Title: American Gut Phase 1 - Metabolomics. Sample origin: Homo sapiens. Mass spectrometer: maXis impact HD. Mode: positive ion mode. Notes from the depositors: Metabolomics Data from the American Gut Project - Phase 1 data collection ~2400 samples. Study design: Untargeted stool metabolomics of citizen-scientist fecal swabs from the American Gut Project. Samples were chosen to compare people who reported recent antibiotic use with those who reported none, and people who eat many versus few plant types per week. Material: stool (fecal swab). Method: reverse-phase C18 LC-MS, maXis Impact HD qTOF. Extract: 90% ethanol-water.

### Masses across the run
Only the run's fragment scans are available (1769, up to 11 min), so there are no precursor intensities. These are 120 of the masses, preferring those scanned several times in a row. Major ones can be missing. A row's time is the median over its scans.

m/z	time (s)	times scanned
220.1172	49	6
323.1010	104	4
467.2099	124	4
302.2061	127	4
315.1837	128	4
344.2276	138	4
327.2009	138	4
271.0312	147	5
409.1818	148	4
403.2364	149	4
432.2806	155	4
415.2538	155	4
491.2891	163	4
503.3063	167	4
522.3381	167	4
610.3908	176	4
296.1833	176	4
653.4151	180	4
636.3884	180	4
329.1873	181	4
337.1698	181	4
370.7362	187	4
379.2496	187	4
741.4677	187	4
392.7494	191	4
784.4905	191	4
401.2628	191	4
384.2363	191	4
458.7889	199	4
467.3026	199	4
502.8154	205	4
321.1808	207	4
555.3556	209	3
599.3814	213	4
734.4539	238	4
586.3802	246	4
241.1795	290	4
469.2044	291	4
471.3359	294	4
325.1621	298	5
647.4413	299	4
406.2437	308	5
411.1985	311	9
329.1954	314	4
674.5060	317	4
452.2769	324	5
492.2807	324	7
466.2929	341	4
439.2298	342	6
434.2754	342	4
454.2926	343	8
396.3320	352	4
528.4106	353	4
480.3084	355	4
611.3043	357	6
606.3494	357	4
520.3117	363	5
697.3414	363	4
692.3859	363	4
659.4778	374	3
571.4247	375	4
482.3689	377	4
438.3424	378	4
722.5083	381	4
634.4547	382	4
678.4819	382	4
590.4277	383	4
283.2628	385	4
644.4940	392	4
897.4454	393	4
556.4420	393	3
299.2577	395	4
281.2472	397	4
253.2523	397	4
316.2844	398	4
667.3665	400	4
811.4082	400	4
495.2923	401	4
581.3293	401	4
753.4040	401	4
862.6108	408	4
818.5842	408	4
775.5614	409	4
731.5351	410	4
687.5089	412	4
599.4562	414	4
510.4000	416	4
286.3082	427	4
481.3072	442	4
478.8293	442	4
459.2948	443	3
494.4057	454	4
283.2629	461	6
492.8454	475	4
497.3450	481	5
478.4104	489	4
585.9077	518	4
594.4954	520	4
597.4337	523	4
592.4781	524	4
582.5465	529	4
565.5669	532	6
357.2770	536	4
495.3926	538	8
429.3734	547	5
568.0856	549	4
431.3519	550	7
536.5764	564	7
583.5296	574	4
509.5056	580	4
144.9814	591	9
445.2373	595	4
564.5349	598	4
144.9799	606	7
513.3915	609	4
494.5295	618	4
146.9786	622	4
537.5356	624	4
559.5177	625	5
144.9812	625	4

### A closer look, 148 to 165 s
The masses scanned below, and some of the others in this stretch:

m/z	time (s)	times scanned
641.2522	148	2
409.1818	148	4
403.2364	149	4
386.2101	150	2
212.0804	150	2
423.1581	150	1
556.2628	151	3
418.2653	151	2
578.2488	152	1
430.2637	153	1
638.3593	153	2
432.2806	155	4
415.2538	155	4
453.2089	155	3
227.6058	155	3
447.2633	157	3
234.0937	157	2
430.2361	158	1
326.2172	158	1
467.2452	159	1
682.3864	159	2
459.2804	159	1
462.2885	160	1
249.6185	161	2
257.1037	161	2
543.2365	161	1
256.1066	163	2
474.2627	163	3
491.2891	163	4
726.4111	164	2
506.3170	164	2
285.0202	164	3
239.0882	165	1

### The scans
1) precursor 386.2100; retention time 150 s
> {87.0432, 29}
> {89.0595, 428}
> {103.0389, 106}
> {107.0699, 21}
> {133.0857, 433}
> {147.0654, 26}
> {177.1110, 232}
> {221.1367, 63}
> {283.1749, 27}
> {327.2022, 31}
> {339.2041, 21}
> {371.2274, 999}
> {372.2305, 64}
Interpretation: Reads as magnesium adduct ion (MgC13H34N2O9+). Confidence 0.74.

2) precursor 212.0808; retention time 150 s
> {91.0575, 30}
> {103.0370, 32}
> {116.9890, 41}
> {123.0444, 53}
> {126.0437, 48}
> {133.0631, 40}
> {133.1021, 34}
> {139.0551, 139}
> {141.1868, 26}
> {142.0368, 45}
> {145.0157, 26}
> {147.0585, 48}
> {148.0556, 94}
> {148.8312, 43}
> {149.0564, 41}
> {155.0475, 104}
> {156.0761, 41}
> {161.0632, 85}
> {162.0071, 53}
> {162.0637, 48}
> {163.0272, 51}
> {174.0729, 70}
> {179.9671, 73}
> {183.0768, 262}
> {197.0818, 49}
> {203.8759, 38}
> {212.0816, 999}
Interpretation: Best ion formula, uncertain: C12H10N3O+. This scan alone may not settle the call.

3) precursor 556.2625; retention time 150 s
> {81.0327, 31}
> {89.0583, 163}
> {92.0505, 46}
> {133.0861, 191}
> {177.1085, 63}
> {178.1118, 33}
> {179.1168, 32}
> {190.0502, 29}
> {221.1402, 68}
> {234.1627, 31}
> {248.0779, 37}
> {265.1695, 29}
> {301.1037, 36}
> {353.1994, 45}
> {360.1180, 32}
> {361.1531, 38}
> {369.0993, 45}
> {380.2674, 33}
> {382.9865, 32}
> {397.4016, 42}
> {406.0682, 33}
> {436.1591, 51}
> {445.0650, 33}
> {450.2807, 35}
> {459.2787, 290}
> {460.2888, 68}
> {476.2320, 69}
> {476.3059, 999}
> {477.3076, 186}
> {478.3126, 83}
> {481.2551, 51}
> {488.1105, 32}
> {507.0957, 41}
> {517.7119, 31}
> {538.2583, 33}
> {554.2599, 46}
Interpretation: Best ion formula, uncertain: C20H46NO14S+. This spectrum alone may not be enough to confirm it.

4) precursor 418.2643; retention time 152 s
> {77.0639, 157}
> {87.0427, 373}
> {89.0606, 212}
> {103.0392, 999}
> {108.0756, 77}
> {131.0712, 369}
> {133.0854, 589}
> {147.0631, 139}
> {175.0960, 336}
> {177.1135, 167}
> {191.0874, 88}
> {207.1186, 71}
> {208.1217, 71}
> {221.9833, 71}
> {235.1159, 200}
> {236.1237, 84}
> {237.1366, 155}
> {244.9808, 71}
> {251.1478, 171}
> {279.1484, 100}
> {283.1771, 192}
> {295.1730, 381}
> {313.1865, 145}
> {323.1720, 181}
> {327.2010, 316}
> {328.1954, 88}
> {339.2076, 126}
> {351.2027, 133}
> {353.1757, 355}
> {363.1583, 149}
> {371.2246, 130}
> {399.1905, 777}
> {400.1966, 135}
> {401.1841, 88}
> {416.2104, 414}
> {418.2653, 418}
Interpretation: Losses from the precursor: C3H9NO2 to 327.2010. Fragments with one fitting formula: 103.0392 C4H7O3+.

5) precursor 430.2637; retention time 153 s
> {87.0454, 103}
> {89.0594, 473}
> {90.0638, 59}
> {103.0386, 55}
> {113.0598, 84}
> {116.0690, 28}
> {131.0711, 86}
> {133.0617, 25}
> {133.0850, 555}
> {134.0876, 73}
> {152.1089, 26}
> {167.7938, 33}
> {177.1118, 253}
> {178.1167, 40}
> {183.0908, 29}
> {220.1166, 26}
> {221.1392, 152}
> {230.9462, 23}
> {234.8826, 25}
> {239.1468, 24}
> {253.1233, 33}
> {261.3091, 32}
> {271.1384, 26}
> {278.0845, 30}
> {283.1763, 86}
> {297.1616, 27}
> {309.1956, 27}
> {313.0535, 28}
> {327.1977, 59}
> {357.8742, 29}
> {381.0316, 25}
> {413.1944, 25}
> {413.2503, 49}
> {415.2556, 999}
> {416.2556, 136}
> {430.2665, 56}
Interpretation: Fragments with one fitting formula: 113.0598 C6H9O2+, 103.0386 C4H7O3+, 89.0594 C4H9O2+. Ranked ion formulas (unconfirmed): C18H40NO10+ 0.24.

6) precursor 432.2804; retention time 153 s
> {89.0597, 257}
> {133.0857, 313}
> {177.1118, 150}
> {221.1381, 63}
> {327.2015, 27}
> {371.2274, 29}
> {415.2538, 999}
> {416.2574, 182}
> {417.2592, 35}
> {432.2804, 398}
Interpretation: Likely Nonaethylene glycol, OCCOCCOCCOCCOCCOCCOCCOCCOCCO (C18H38O10, [M+NH4]+). Confidence 0.87.
Candidates for C18H38O10 [M+NH4]+, with the chance of each: Nonaethylene glycol, OCCOCCOCCOCCOCCOCCOCCOCCOCCO 0.87; none of these 0.13
Fragment ions: m/z 89.0597 C4H9O2+ (*CCOCCO); m/z 221.1381 C10H21O5+ (*CCOCCOCCOCCOCCO); m/z 415.2538 C18H39O10+ (NH3 lost); m/z 432.2804 C18H42NO10+ (precursor)

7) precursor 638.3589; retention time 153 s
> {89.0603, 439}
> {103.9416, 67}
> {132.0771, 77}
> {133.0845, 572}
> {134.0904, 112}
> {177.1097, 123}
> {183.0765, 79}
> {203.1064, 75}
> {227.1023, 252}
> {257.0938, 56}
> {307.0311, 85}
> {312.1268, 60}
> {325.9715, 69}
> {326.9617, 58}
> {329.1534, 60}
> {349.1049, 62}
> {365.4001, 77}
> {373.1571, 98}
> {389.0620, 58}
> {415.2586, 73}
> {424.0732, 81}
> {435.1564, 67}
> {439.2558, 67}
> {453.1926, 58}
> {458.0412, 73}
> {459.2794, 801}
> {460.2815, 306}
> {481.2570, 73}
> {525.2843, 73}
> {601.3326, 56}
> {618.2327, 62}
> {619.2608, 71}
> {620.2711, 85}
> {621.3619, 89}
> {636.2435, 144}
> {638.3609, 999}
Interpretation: The ion is C26H56NO16+. This scan alone may not settle the call.

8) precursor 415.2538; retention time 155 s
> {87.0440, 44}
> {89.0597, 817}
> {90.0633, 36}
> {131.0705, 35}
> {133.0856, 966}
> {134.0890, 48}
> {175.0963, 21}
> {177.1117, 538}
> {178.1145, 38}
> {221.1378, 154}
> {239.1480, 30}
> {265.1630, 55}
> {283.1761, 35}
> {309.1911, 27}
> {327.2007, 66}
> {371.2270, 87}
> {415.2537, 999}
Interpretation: Elutes with scan 6, and the two masses fit one molecule, C18H38O10, as [M+NH4]+ there and [M+H]+ here. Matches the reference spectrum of Nonaethylene glycol. Formula C18H38O10, ion [M+H]+, structure OCCOCCOCCOCCOCCOCCOCCOCCOCCO.
Fragment ions: m/z 87.0440 C4H7O2+; m/z 89.0597 C4H9O2+ (*CCOCCO); m/z 131.0705 C6H11O3+; m/z 175.0963 C8H15O4+; m/z 221.1378 C10H21O5+ (*CCOCCOCCOCCOCCO); m/z 239.1480 C10H23O6+ (*OCCOCCOCCOCCOCCO); m/z 265.1630 C12H25O6+ (*CCOCCOCCOCCOCCOCCO); m/z 283.1761 C12H27O7+ (*OCCOCCOCCOCCOCCOCCO); m/z 309.1911 C14H29O7+ (*CCOCCOCCOCCOCCOCCOCCO); m/z 327.2007 C14H31O8+ (*OCCOCCOCCOCCOCCOCCOCCO); m/z 371.2270 C16H35O9+ (C2H4O lost); m/z 415.2537 C18H39O10+ (precursor)

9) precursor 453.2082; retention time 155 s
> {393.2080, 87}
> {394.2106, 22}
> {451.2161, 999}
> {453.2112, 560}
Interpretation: Comes out with scan 6, and the two masses fit one molecule, C18H38O10, as [M+NH4]+ there and [M+K]+ here. That would make the ion C18H38KO10+.

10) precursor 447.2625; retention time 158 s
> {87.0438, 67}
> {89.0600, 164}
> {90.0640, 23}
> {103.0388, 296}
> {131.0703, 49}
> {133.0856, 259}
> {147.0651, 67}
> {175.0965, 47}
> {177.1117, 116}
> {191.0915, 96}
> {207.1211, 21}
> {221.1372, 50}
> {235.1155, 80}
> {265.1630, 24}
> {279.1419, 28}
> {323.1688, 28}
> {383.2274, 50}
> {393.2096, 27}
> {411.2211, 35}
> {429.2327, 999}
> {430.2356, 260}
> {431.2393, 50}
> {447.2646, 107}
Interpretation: Fragments with one fitting formula: 103.0388 C4H7O3+, 89.0600 C4H9O2+, 87.0438 C4H7O2+.

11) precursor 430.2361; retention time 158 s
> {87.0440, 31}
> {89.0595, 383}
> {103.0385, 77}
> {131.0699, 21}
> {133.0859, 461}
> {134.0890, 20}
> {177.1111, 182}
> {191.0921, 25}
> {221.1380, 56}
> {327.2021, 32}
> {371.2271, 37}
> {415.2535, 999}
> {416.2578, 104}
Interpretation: Fragments with one fitting formula: 103.0385 C4H7O3+, 89.0595 C4H9O2+.

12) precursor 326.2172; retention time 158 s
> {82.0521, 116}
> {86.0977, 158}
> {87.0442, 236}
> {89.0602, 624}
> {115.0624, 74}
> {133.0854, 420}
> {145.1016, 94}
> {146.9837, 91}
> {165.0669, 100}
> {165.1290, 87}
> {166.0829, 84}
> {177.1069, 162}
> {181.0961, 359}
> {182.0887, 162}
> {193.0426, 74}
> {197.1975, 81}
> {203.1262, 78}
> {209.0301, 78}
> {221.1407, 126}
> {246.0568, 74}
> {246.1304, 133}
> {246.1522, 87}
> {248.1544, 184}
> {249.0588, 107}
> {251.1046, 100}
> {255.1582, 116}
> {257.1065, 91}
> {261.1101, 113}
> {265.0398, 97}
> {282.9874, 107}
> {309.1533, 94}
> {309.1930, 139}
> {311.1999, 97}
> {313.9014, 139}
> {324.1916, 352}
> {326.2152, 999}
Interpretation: Best ion formula, uncertain: C14H32NO7+.

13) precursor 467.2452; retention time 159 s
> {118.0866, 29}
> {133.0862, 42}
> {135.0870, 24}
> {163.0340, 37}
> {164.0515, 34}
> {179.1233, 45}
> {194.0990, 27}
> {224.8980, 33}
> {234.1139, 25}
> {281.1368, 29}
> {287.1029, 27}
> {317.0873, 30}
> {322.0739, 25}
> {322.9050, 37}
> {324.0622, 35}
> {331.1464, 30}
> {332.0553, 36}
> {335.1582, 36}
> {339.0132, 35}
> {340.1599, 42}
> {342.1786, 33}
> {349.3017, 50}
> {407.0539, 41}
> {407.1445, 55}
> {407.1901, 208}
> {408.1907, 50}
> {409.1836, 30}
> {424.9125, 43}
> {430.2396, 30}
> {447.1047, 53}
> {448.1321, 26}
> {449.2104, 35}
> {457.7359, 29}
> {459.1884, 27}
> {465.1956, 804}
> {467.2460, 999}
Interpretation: Best ion formula, uncertain: C19H40NaO11+. Another ion of the same compound would help confirm this.

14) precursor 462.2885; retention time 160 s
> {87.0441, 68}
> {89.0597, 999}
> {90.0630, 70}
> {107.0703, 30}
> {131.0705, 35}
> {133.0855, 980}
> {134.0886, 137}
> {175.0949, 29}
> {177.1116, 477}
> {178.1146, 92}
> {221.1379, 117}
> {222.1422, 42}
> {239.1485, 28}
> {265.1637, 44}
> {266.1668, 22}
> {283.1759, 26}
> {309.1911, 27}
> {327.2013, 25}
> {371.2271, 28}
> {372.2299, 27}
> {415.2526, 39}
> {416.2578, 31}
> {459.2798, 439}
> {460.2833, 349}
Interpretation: Ion C19H44NO11+, likely [M+NH4]+ of C19H40O11; structure open. This scan alone may not settle the call. Confidence 0.81.
Candidates for C19H40O11 [M+NH4]+, with the chance of each: OCCOCCOCCOCCOCCOCCOCCOCCOCCOCO 0.20; COC(O)COCCOCCOCCOCCOCCOCCOCCOCCO 0.03; none of these 0.77
Fragment ions: m/z 87.0441 C4H7O2+; m/z 89.0597 C4H9O2+; m/z 221.1379 C10H21O5+

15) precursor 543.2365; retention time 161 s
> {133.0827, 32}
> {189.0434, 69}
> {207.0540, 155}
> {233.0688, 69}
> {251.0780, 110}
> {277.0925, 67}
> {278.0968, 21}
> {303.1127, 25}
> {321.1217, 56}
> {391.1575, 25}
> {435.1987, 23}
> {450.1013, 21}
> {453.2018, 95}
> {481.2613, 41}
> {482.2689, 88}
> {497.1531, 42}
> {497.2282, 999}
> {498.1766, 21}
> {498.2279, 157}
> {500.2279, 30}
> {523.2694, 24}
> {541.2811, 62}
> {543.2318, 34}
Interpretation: Losses from the precursor: CH2O2 to 497.2282. Ranked ion formulas (unconfirmed): C25H39N2O9S+ 0.23.

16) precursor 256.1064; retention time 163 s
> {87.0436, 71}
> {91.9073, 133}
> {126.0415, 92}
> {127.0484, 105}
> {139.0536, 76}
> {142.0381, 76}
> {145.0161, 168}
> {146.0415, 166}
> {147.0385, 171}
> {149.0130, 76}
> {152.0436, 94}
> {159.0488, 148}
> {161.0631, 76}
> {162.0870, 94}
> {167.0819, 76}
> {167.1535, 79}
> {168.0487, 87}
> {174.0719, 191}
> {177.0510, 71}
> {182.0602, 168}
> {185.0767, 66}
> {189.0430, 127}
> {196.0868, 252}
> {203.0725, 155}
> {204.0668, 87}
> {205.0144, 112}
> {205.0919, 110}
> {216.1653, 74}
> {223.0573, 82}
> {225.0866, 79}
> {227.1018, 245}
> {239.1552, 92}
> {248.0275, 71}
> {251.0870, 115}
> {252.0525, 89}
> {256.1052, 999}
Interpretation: Fragments with one fitting formula: 87.0436 C4H7O2+.

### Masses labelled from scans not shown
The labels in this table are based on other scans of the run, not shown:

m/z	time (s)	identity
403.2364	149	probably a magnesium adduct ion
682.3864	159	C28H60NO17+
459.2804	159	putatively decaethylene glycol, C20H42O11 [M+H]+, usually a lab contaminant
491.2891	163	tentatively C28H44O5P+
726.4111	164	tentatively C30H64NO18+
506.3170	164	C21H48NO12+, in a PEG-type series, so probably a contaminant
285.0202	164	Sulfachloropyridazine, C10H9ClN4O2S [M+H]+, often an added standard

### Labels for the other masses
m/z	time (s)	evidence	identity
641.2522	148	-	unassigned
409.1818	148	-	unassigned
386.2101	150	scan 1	probably a magnesium adduct ion
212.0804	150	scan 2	tentatively C12H10N3O+
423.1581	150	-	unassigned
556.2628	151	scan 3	tentatively C20H46NO14S+
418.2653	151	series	probably a PEG-type polymer or detergent, one of a series with steps of C2H4O
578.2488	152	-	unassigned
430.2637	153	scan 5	unassigned
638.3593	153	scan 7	probably C26H56NO16+
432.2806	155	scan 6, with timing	probably [M+NH4]+ of the molecule that gives 415.2538 (putatively Nonaethylene glycol), usually a lab contaminant
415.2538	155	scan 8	putatively Nonaethylene glycol, C18H38O10 [M+H]+, usually a lab contaminant
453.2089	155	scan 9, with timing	probably [M+K]+ of the molecule that gives 415.2538 (putatively Nonaethylene glycol), usually a lab contaminant
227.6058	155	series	probably a PEG-type polymer or detergent, one of a series with steps of C2H4O
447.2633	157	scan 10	unassigned
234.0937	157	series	probably a PEG-type polymer or detergent, one of a series with steps of C2H4O
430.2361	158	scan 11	unassigned
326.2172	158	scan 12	tentatively C14H32NO7+
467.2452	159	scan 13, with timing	probably [M+Na]+ of the molecule that gives 462.2885 (C19H40O11), in a PEG-type series, so probably a contaminant
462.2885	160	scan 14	probably C19H40O11 [M+NH4]+, in a PEG-type series, so probably a contaminant
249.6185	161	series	probably a PEG-type polymer or detergent, one of a series with steps of C2H4O
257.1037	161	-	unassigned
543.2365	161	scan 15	unassigned
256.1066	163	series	probably a PEG-type polymer or detergent, one of a series with steps of C2H4O
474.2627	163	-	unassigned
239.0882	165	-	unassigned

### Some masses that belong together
- At 155 s, 3 masses probably come from one molecule, putatively Nonaethylene glycol (C18H38O10), usually a lab contaminant: 415.2538 [M+H]+, 432.2806 [M+NH4]+ and 453.2089 [M+K]+.
- At 160 s, 2 masses probably come from one molecule, C19H40O11, in a PEG-type series, so probably a contaminant: 462.2885 [M+NH4]+ and 467.2452 [M+Na]+.